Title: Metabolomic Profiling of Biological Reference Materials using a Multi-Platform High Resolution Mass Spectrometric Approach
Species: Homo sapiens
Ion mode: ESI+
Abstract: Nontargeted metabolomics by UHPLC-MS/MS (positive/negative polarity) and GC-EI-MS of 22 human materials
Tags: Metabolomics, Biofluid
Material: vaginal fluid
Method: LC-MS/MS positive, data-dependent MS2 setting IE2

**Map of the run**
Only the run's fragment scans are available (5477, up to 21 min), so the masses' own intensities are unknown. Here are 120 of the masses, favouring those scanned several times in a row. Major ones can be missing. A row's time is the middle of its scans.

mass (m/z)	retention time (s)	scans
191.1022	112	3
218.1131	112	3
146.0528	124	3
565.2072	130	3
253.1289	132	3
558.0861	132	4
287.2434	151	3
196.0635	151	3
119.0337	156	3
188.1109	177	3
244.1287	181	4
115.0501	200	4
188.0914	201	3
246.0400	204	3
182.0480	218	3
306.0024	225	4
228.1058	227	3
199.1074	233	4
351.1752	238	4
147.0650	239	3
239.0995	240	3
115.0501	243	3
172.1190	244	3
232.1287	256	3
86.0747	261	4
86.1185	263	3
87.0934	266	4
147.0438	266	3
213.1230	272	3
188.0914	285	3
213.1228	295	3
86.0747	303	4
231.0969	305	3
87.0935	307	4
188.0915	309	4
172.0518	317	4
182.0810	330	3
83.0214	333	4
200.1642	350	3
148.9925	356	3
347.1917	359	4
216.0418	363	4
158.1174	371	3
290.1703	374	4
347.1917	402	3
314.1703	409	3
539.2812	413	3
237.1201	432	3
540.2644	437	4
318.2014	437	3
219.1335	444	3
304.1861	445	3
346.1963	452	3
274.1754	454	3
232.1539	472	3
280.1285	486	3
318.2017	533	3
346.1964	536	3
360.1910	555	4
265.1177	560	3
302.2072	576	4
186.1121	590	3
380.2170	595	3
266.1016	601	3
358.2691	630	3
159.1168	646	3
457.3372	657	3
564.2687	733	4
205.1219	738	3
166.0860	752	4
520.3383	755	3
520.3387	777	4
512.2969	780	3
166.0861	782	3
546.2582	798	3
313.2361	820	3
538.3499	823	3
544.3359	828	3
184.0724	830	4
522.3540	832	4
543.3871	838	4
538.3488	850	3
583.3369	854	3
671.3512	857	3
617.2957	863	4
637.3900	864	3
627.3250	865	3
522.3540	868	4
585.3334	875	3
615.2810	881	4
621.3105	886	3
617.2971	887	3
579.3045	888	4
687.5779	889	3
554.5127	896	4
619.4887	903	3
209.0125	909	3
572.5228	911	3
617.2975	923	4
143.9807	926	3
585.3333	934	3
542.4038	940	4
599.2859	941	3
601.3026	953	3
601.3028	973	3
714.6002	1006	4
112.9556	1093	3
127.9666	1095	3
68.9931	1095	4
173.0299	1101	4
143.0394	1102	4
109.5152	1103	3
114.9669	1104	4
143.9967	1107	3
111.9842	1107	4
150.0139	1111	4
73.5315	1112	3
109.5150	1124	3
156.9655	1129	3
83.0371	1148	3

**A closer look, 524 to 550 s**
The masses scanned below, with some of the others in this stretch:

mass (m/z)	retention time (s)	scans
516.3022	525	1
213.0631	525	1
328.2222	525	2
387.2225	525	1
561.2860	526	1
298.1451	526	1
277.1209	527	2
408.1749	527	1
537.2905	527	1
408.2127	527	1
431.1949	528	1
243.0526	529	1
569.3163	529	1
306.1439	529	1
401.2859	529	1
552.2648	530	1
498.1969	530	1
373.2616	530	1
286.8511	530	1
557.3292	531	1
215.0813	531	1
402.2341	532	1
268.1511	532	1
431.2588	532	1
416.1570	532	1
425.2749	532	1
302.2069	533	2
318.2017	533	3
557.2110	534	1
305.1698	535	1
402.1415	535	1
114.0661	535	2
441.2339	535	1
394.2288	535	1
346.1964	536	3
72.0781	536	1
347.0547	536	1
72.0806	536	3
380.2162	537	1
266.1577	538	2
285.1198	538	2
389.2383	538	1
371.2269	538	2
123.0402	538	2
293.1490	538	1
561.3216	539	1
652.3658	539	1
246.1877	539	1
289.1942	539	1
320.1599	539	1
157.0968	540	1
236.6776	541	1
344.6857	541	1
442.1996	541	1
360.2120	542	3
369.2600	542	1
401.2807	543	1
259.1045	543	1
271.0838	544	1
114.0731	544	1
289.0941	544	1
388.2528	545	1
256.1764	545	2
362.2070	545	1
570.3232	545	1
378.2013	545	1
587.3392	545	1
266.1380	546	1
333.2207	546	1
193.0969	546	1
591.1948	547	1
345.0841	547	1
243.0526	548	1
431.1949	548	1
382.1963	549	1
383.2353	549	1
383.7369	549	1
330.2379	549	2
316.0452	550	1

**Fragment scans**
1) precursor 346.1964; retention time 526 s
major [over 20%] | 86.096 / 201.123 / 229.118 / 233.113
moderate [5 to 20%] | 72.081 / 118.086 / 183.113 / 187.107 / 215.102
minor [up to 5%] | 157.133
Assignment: Fragments: 233.113 C9H17N2O5+, 229.118 C10H17N2O4+, 201.123 C9H17N2O3+, 86.096 C5H12N+. Likely formula C15H27N3O6 ([M+H]+, ion C15H28N3O6+). Likely class: Polypeptides.
Chance of each structure for C15H27N3O6 [M+H]+: Ile-Asp-Val, CCC(C)C(N)C(=O)NC(CC(=O)O)C(=O)NC(C(=O)O)C(C)C, p=48% | Leu-Asp-Val, CC(C)CC(N)C(=O)NC(CC(=O)O)C(=O)NC(C(=O)O)C(C)C, p=17% | other, p=35%

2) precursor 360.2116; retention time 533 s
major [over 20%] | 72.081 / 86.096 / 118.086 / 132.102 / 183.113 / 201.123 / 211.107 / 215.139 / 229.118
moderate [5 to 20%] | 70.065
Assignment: Assigned ions: 229.118 C10H17N2O4+, 201.123 C9H17N2O3+, 183.113 C9H15N2O2+, 132.102 C6H14NO2+, 86.096 C5H12N+, 72.081 C4H10N+. [M+H]+ of C16H29N3O6; a weak lead is Glu-Val-Leu, CC(C)CC(NC(=O)C(NC(=O)C(N)CCC(=O)O)C(C)C)C(=O)O or something close to it.
Chance of each structure for C16H29N3O6 [M+H]+: Glu-Val-Leu, CC(C)CC(NC(=O)C(NC(=O)C(N)CCC(=O)O)C(C)C)C(=O)O, p=36% | Glu-Val-Ile, CCC(C)C(NC(=O)C(NC(=O)C(N)CCC(=O)O)C(C)C)C(=O)O, p=5% | other, p=59%

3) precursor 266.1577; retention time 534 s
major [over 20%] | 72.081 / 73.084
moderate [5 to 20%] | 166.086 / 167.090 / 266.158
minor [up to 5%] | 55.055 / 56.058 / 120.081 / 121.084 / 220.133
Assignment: [M+H]+ of C14H20N2O3; a weak lead is Valylphenylalanine, CC(C)C(N)C(=O)NC(Cc1ccccc1)C(=O)O or something close to it. Likely class: Carboxylic acids and derivatives. The selected precursor is its M+1 isotope peak.

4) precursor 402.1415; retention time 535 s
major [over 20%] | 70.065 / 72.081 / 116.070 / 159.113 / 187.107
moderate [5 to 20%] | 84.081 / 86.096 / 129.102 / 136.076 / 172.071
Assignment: Fragment formulas: 187.107 C8H15N2O3+, 172.071 C6H10N3O3+, 159.113 C7H15N2O2+, 116.070 C5H10NO2+, 72.081 C4H10N+, 70.065 C4H8N+. Likely formula C17H24ClN3O6 ([M+H]+, ion C17H25ClN3O6+).
Chance of each structure for C17H24ClN3O6 [M+H]+: CC(C)C(NC(=O)C(N)CO)C(=O)NC(Cc1ccc(O)c(Cl)c1)C(=O)O (in silico), p=6% | CC(C)C(N)C(=O)NC(CO)C(=O)NC(Cc1ccc(O)c(Cl)c1)C(=O)O (in silico), p=4% | other, p=90%

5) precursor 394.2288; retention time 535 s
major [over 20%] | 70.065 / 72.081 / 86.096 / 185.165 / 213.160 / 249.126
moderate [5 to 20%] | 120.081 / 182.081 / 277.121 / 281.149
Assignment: Fragments with one fitting formula: 120.081 C8H10N+, 86.096 C5H12N+, 72.081 C4H10N+, 70.065 C4H8N+. No confident formula. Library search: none.

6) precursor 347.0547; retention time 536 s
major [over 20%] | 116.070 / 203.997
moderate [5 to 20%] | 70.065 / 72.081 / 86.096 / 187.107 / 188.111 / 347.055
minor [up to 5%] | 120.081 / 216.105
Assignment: Fragments with one fitting formula: 116.070 C5H10NO2+, 86.096 C5H12N+, 72.081 C4H10N+, 70.065 C4H8N+. Ranked ion formulas (unconfirmed): C14H17Cl2N2O4+, score 0.11. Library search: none.

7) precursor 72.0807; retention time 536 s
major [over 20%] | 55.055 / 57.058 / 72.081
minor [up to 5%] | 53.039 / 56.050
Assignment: Mass differences fit NH3 to 55.055. Fragment formulas: 56.050 C3H6N+, 55.055 C4H7+. Ion formula C4H10N+; adduct and structure open.

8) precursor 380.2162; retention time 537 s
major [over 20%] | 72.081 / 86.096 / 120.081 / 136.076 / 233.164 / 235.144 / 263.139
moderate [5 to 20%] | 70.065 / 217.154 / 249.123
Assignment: Assigned ions: 263.139 C14H19N2O3+, 235.144 C13H19N2O2+, 136.076 C8H10NO+, 120.081 C8H10N+, 86.096 C5H12N+, 72.081 C4H10N+. [M+H]+ of C19H29N3O5; a weak lead is Tyr-Val-Val, CC(C)C(NC(=O)C(NC(=O)C(N)Cc1ccc(O)cc1)C(C)C)C(=O)O or something close to it.
Chance of each structure for C19H29N3O5 [M+H]+: Tyr-Val-Val, CC(C)C(NC(=O)C(NC(=O)C(N)Cc1ccc(O)cc1)C(C)C)C(=O)O, p=35% | other, p=65%

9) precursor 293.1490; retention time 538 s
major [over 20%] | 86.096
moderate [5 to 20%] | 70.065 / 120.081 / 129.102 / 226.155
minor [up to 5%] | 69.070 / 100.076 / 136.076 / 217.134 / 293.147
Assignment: Assigned product ions: 120.081 C8H10N+, 86.096 C5H12N+. Ion formula C15H21N2O4+; adduct and structure open. Likely class: Carboxylic acids and derivatives.

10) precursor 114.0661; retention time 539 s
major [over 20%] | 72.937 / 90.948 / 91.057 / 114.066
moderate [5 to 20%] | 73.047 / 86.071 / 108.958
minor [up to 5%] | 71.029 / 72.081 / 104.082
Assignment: Mass differences fit CO to 86.071. Best ion formula, uncertain: C4H8N3O+. This spectrum alone may not be enough to confirm it. Much of the strong signal is not assigned to this ion.

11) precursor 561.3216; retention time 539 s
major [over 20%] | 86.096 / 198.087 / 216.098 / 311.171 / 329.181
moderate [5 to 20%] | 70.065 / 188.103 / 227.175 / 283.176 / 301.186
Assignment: Fragments with one fitting formula: 86.096 C5H12N+, 70.065 C4H8N+. No confident formula. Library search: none.

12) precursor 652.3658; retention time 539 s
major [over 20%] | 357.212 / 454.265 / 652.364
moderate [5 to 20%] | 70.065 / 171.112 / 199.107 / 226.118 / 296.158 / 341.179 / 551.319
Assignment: Fragment formulas: 551.319 C26H43N6O7+, 454.265 C21H36N5O6+, 226.118 C10H16N3O3+, 199.107 C9H15N2O3+, 171.112 C8H15N2O2+, 70.065 C4H8N+. Likely formula C30H49N7O9 ([M+H]+, ion C30H50N7O9+). Likely class: Polypeptides.

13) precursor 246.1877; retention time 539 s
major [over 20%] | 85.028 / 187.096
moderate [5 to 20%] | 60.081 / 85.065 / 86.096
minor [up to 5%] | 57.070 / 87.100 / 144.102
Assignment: Fragments with one fitting formula: 86.096 C5H12N+, 85.065 C5H9O+, 60.081 C3H10N+. No confident formula. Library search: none.

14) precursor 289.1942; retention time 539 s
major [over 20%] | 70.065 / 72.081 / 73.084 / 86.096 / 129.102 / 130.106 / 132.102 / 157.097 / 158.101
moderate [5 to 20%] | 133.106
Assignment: Fragments with one fitting formula: 157.097 C7H13N2O2+, 132.102 C6H14NO2+, 129.102 C6H13N2O+, 86.096 C5H12N+, 72.081 C4H10N+. No confident formula. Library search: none.

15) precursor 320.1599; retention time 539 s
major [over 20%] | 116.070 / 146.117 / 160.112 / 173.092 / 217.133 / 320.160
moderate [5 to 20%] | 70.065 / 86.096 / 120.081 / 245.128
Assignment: Mass differences fit C2H5NO2 to 245.128. Assigned ions: 217.133 C13H17N2O+, 173.092 C7H13N2O3+, 160.112 C11H14N+, 146.117 C7H16NO2+, 116.070 C5H10NO2+, 70.065 C4H8N+. Likely formula C16H21N3O4 ([M+H]+, ion C16H22N3O4+). Likely class: Carboxylic acids and derivatives.
Chance of each structure for C16H21N3O4 [M+H]+: Phe-Pro-Gly, NC(Cc1ccccc1)C(=O)N1CCCC1C(=O)NCC(=O)O, p=21% | Phe-Gly-Pro, NC(Cc1ccccc1)C(=O)NCC(=O)N1CCCC1C(=O)O, p=13% | Pro-Phe-Gly, O=C(O)CNC(=O)C(Cc1ccccc1)NC(=O)C1CCCN1, p=10% | O=C(O)CNC(=O)C1CCCN1C(=O)CNCc1ccccc1, p=7% | other, p=49%

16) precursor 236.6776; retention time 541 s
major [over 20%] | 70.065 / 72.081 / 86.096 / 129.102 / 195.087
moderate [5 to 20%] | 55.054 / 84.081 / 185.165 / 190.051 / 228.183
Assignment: No confident formula. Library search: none.

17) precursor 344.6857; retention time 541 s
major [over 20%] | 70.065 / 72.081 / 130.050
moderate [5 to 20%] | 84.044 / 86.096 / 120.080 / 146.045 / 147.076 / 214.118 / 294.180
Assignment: Fragments with one fitting formula: 130.050 C5H8NO3+, 86.096 C5H12N+, 84.044 C4H6NO+, 72.081 C4H10N+, 70.065 C4H8N+. No confident formula. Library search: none.

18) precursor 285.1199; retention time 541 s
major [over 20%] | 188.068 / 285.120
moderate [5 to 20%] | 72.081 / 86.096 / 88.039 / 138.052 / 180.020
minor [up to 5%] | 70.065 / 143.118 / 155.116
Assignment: Best ion formula, uncertain: C14H18N2NaO3+. This ion alone may not settle the call.

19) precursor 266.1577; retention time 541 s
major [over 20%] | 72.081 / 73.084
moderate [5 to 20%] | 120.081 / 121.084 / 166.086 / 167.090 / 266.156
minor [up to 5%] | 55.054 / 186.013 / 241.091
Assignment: [M+H]+ of C14H20N2O3; a weak lead is Valylphenylalanine, CC(C)C(N)C(=O)NC(Cc1ccccc1)C(=O)O or something close to it. The selected precursor is its M+1 isotope peak.

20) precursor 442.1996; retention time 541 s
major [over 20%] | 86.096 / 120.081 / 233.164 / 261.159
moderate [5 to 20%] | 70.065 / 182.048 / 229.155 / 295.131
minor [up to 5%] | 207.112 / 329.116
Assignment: Likely formula C20H31N3O6S ([M+H]+, ion C20H32N3O6S+). Likely class: Polypeptides.

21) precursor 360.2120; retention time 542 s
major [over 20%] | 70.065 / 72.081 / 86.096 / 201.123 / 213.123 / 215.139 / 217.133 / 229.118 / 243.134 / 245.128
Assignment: Assigned ions: 229.118 C10H17N2O4+, 201.123 C9H17N2O3+, 72.081 C4H10N+. Likely formula C16H29N3O6 ([M+H]+, ion C16H30N3O6+).
Chance of each structure for C16H29N3O6 [M+H]+: Val-Glu-Ile, CCC(C)C(NC(=O)C(CCC(=O)O)NC(=O)C(N)C(C)C)C(=O)O, p=7% | Glu-Val-Ile, CCC(C)C(NC(=O)C(NC(=O)C(N)CCC(=O)O)C(C)C)C(=O)O, p=3% | other, p=90%

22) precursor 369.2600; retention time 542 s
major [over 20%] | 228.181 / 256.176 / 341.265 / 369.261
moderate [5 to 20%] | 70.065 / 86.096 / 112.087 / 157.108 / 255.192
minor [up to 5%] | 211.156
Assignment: Best formula C17H32N6O3 as [M+H]+; not identified further.

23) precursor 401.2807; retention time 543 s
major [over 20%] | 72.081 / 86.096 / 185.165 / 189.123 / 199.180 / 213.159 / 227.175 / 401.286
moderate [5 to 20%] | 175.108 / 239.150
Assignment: Fragments with one fitting formula: 86.096 C5H12N+, 72.081 C4H10N+. No confident formula. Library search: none.

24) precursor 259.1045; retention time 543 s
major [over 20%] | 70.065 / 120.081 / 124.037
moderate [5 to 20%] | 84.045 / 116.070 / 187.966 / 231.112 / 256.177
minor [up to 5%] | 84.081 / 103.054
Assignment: Fragments with one fitting formula: 120.081 C8H10N+, 116.070 C5H10NO2+, 84.045 C4H6NO+, 70.065 C4H8N+. No confident formula. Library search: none.

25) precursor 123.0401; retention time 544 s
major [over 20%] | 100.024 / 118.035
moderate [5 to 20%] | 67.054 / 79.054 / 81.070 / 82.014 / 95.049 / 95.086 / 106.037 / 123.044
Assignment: Reads as magnesium adduct ion (MgC4H7N2O+).

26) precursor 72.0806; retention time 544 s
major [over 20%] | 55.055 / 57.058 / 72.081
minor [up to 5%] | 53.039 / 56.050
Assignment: Mass differences fit NH3 to 55.055. Assigned product ions: 56.050 C3H6N+, 55.055 C4H7+. Likely formula C4H9N ([M+H]+, ion C4H10N+).
Chance of each structure: Pyrrolidine, C1CCNC1 as [M+H]+, p=19% | 1-amino-2-methylpropan-2-ol, CC(C)(O)CN as [M+H-H2O]+, p=5% | other, p=76%

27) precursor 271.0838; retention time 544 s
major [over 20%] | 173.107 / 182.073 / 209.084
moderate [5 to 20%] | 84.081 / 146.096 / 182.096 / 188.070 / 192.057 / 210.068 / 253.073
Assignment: Mass differences fit H2O to 253.073. Fragment formulas: 209.084 C11H14ClN2+, 182.073 C10H13ClN+, 173.107 C11H13N2+, 146.096 C10H12N+. Best ion formula, uncertain: C12H16ClN2O3+.

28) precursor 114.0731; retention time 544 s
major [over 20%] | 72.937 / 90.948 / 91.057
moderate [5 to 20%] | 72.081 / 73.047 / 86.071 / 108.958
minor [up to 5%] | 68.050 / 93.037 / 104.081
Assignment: No confident formula. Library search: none.

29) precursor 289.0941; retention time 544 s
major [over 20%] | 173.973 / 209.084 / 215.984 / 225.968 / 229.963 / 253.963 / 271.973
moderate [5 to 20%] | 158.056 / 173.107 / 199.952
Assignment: Best ion formula, uncertain: C12H18ClN2O4+. This ion alone may not settle the call.

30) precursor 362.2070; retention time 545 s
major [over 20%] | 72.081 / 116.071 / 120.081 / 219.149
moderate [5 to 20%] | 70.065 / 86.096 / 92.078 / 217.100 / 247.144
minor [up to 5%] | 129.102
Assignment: [M+H]+ of C19H27N3O4; a weak lead is Phe-Val-Pro, CC(C)C(NC(=O)C(N)Cc1ccccc1)C(=O)N1CCCC1C(=O)O or something close to it. Likely class: Carboxylic acids and derivatives.
Chance of each structure for C19H27N3O4 [M+H]+: Phe-Val-Pro, CC(C)C(NC(=O)C(N)Cc1ccccc1)C(=O)N1CCCC1C(=O)O, p=9% | Val-Phe-Pro, CC(C)C(N)C(=O)NC(Cc1ccccc1)C(=O)N1CCCC1C(=O)O, p=7% | other, p=84%

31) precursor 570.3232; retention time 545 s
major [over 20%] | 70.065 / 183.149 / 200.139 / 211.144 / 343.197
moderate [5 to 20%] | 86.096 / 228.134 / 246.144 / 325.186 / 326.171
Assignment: Assigned ions: 343.197 C15H27N4O5+, 211.144 C11H19N2O2+, 183.149 C10H19N2O+. [M+H]+ of C25H43N7O8; a weak lead is CCC(C)C(NC(=O)C1CCCN1C(=O)C(CC(C)C)NC(=O)C(N)CC(N)=O)C(=O)NC(CC(N)=O)C(=O)O or something close to it.

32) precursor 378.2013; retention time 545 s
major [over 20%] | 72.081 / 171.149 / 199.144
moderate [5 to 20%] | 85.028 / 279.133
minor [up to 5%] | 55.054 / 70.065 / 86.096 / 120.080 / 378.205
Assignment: Ion formula C19H28N3O5+; adduct and structure open. This ion alone may not settle the call.

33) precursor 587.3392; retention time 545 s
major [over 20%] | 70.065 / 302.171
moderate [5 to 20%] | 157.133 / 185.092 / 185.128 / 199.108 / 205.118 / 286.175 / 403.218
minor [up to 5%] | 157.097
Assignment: Assigned product ions: 302.171 C13H24N3O5+, 185.092 C8H13N2O3+, 70.065 C4H8N+. Likely formula C26H46N6O9 ([M+H]+, ion C26H47N6O9+). Likely class: Polypeptides.

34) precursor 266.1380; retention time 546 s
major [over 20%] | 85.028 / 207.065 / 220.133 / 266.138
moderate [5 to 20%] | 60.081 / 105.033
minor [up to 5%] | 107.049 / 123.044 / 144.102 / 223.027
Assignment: The precursor loses C3H9N (trimethylamine) to 207.065. Characteristic ions: 85.028 acylcarnitine marker. C14H20NO4, seen as [M]+. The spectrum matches Benzoyl-carnitine, C[N+](C)(C)CC(CC(=O)O)OC(=O)c1ccccc1 (MSI level 2). Belongs to Benzenoids > Benzene and substituted derivatives.

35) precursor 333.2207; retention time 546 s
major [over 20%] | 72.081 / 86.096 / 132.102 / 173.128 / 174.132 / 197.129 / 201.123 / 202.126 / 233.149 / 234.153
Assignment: Fragments with one fitting formula: 173.128 C8H17N2O2+, 132.102 C6H14NO2+, 86.096 C5H12N+, 72.081 C4H10N+. No confident formula. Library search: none.

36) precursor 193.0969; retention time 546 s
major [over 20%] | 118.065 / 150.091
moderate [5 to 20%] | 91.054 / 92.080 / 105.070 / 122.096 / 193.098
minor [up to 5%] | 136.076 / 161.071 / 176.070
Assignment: Peaks explained: 150.091 C9H12NO+, 118.065 C8H8N+, 105.070 C8H9+, 91.054 C7H7+. Ion formula C10H13N2O2+; adduct and structure open.
Chance of each structure for C10H12N2O2 [M+H]+: COC1NC(=O)NC1c1ccccc1 (in silico), p=11% | other, p=89%

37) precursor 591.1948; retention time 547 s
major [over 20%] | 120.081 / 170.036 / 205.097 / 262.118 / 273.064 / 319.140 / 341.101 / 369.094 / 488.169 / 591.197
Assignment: Fragments with one fitting formula: 120.081 C8H10N+. No confident formula. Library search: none.

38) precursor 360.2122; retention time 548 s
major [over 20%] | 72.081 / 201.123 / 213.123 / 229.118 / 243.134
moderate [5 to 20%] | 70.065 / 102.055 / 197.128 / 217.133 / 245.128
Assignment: Fragments: 229.118 C10H17N2O4+, 201.123 C9H17N2O3+, 72.081 C4H10N+. Likely formula C16H29N3O6 ([M+H]+, ion C16H30N3O6+).
Chance of each structure for C16H29N3O6 [M+H]+: Val-Glu-Ile, CCC(C)C(NC(=O)C(CCC(=O)O)NC(=O)C(N)C(C)C)C(=O)O, p=7% | Glu-Val-Ile, CCC(C)C(NC(=O)C(NC(=O)C(N)CCC(=O)O)C(C)C)C(=O)O, p=3% | other, p=90%

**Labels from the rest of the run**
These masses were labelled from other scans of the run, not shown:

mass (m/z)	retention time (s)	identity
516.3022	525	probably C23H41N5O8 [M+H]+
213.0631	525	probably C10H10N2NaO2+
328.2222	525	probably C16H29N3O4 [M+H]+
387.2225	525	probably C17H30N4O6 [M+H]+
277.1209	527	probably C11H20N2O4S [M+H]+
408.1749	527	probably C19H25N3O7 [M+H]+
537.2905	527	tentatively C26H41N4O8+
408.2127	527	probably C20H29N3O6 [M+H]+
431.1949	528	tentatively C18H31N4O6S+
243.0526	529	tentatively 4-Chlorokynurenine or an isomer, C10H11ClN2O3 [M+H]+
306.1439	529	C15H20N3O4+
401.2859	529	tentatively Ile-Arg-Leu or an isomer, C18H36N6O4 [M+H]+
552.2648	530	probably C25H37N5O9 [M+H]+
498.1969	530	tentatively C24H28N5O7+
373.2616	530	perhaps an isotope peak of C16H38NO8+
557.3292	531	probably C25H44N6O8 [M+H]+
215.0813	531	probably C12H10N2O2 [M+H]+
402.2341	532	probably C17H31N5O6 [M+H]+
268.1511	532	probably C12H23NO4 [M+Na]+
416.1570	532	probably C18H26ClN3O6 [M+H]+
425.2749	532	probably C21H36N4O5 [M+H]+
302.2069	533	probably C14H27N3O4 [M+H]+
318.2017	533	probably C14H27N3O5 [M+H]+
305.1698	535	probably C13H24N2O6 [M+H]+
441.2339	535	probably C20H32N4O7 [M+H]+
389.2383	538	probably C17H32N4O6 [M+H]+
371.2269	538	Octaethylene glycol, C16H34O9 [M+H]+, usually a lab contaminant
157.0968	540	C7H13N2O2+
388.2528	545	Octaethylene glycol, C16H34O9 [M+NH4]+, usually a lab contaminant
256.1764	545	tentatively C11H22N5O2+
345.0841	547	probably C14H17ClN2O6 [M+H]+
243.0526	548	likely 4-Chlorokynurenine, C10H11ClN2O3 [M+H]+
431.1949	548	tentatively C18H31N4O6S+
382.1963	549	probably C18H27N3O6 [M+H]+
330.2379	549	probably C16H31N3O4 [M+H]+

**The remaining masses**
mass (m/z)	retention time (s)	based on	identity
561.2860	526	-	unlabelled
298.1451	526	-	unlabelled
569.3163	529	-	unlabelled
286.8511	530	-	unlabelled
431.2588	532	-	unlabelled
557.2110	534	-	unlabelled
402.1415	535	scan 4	probably C17H24ClN3O6 [M+H]+
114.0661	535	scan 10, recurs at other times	tentatively C4H8N3O+ (the spectrum may be mixed) (perhaps background, or a peak's tail)
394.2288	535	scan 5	unlabelled
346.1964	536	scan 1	probably C15H27N3O6 [M+H]+
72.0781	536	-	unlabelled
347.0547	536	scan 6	unlabelled
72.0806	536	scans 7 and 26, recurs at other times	probably C4H9N [M+H]+ (perhaps background, or a peak's tail)
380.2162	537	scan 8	tentatively Tyr-Val-Val or an isomer, C19H29N3O5 [M+H]+
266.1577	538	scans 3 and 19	perhaps an isotope peak of C14H21N2O3+
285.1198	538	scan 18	tentatively C14H18N2NaO3+
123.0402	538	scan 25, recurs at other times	probably a magnesium adduct ion (perhaps background, or a peak's tail)
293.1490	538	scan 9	C15H21N2O4+
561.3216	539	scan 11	unlabelled
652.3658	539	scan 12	probably C30H49N7O9 [M+H]+
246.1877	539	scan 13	unlabelled
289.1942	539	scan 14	unlabelled
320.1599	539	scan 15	probably C16H21N3O4 [M+H]+
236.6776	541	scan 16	unlabelled
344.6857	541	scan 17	unlabelled
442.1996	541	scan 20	probably C20H31N3O6S [M+H]+
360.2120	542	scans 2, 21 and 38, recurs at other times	tentatively Glu-Val-Leu or an isomer, C16H29N3O6 [M+H]+ (perhaps background, or a peak's tail)
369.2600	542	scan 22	probably C17H32N6O3 [M+H]+
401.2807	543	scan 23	unlabelled
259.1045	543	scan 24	unlabelled
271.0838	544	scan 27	tentatively C12H16ClN2O3+
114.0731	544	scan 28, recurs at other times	unlabelled (perhaps background, or a peak's tail)
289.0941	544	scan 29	tentatively C12H18ClN2O4+
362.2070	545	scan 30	tentatively Phe-Val-Pro or an isomer, C19H27N3O4 [M+H]+
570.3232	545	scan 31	tentatively CCC(C)C(NC(=O)C1CCCN1C(=O)C(CC(C)C)NC(=O)C(N)CC(N)=O)C(=O)NC(CC(N)=O)C(=O)O or an isomer, C25H43N7O8 [M+H]+
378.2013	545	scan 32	probably C19H28N3O5+
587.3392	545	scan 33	probably C26H46N6O9 [M+H]+
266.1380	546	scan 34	putatively Benzoyl-carnitine, C14H20NO4 [M]+
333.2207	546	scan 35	unlabelled
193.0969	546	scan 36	C10H13N2O2+
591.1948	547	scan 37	unlabelled
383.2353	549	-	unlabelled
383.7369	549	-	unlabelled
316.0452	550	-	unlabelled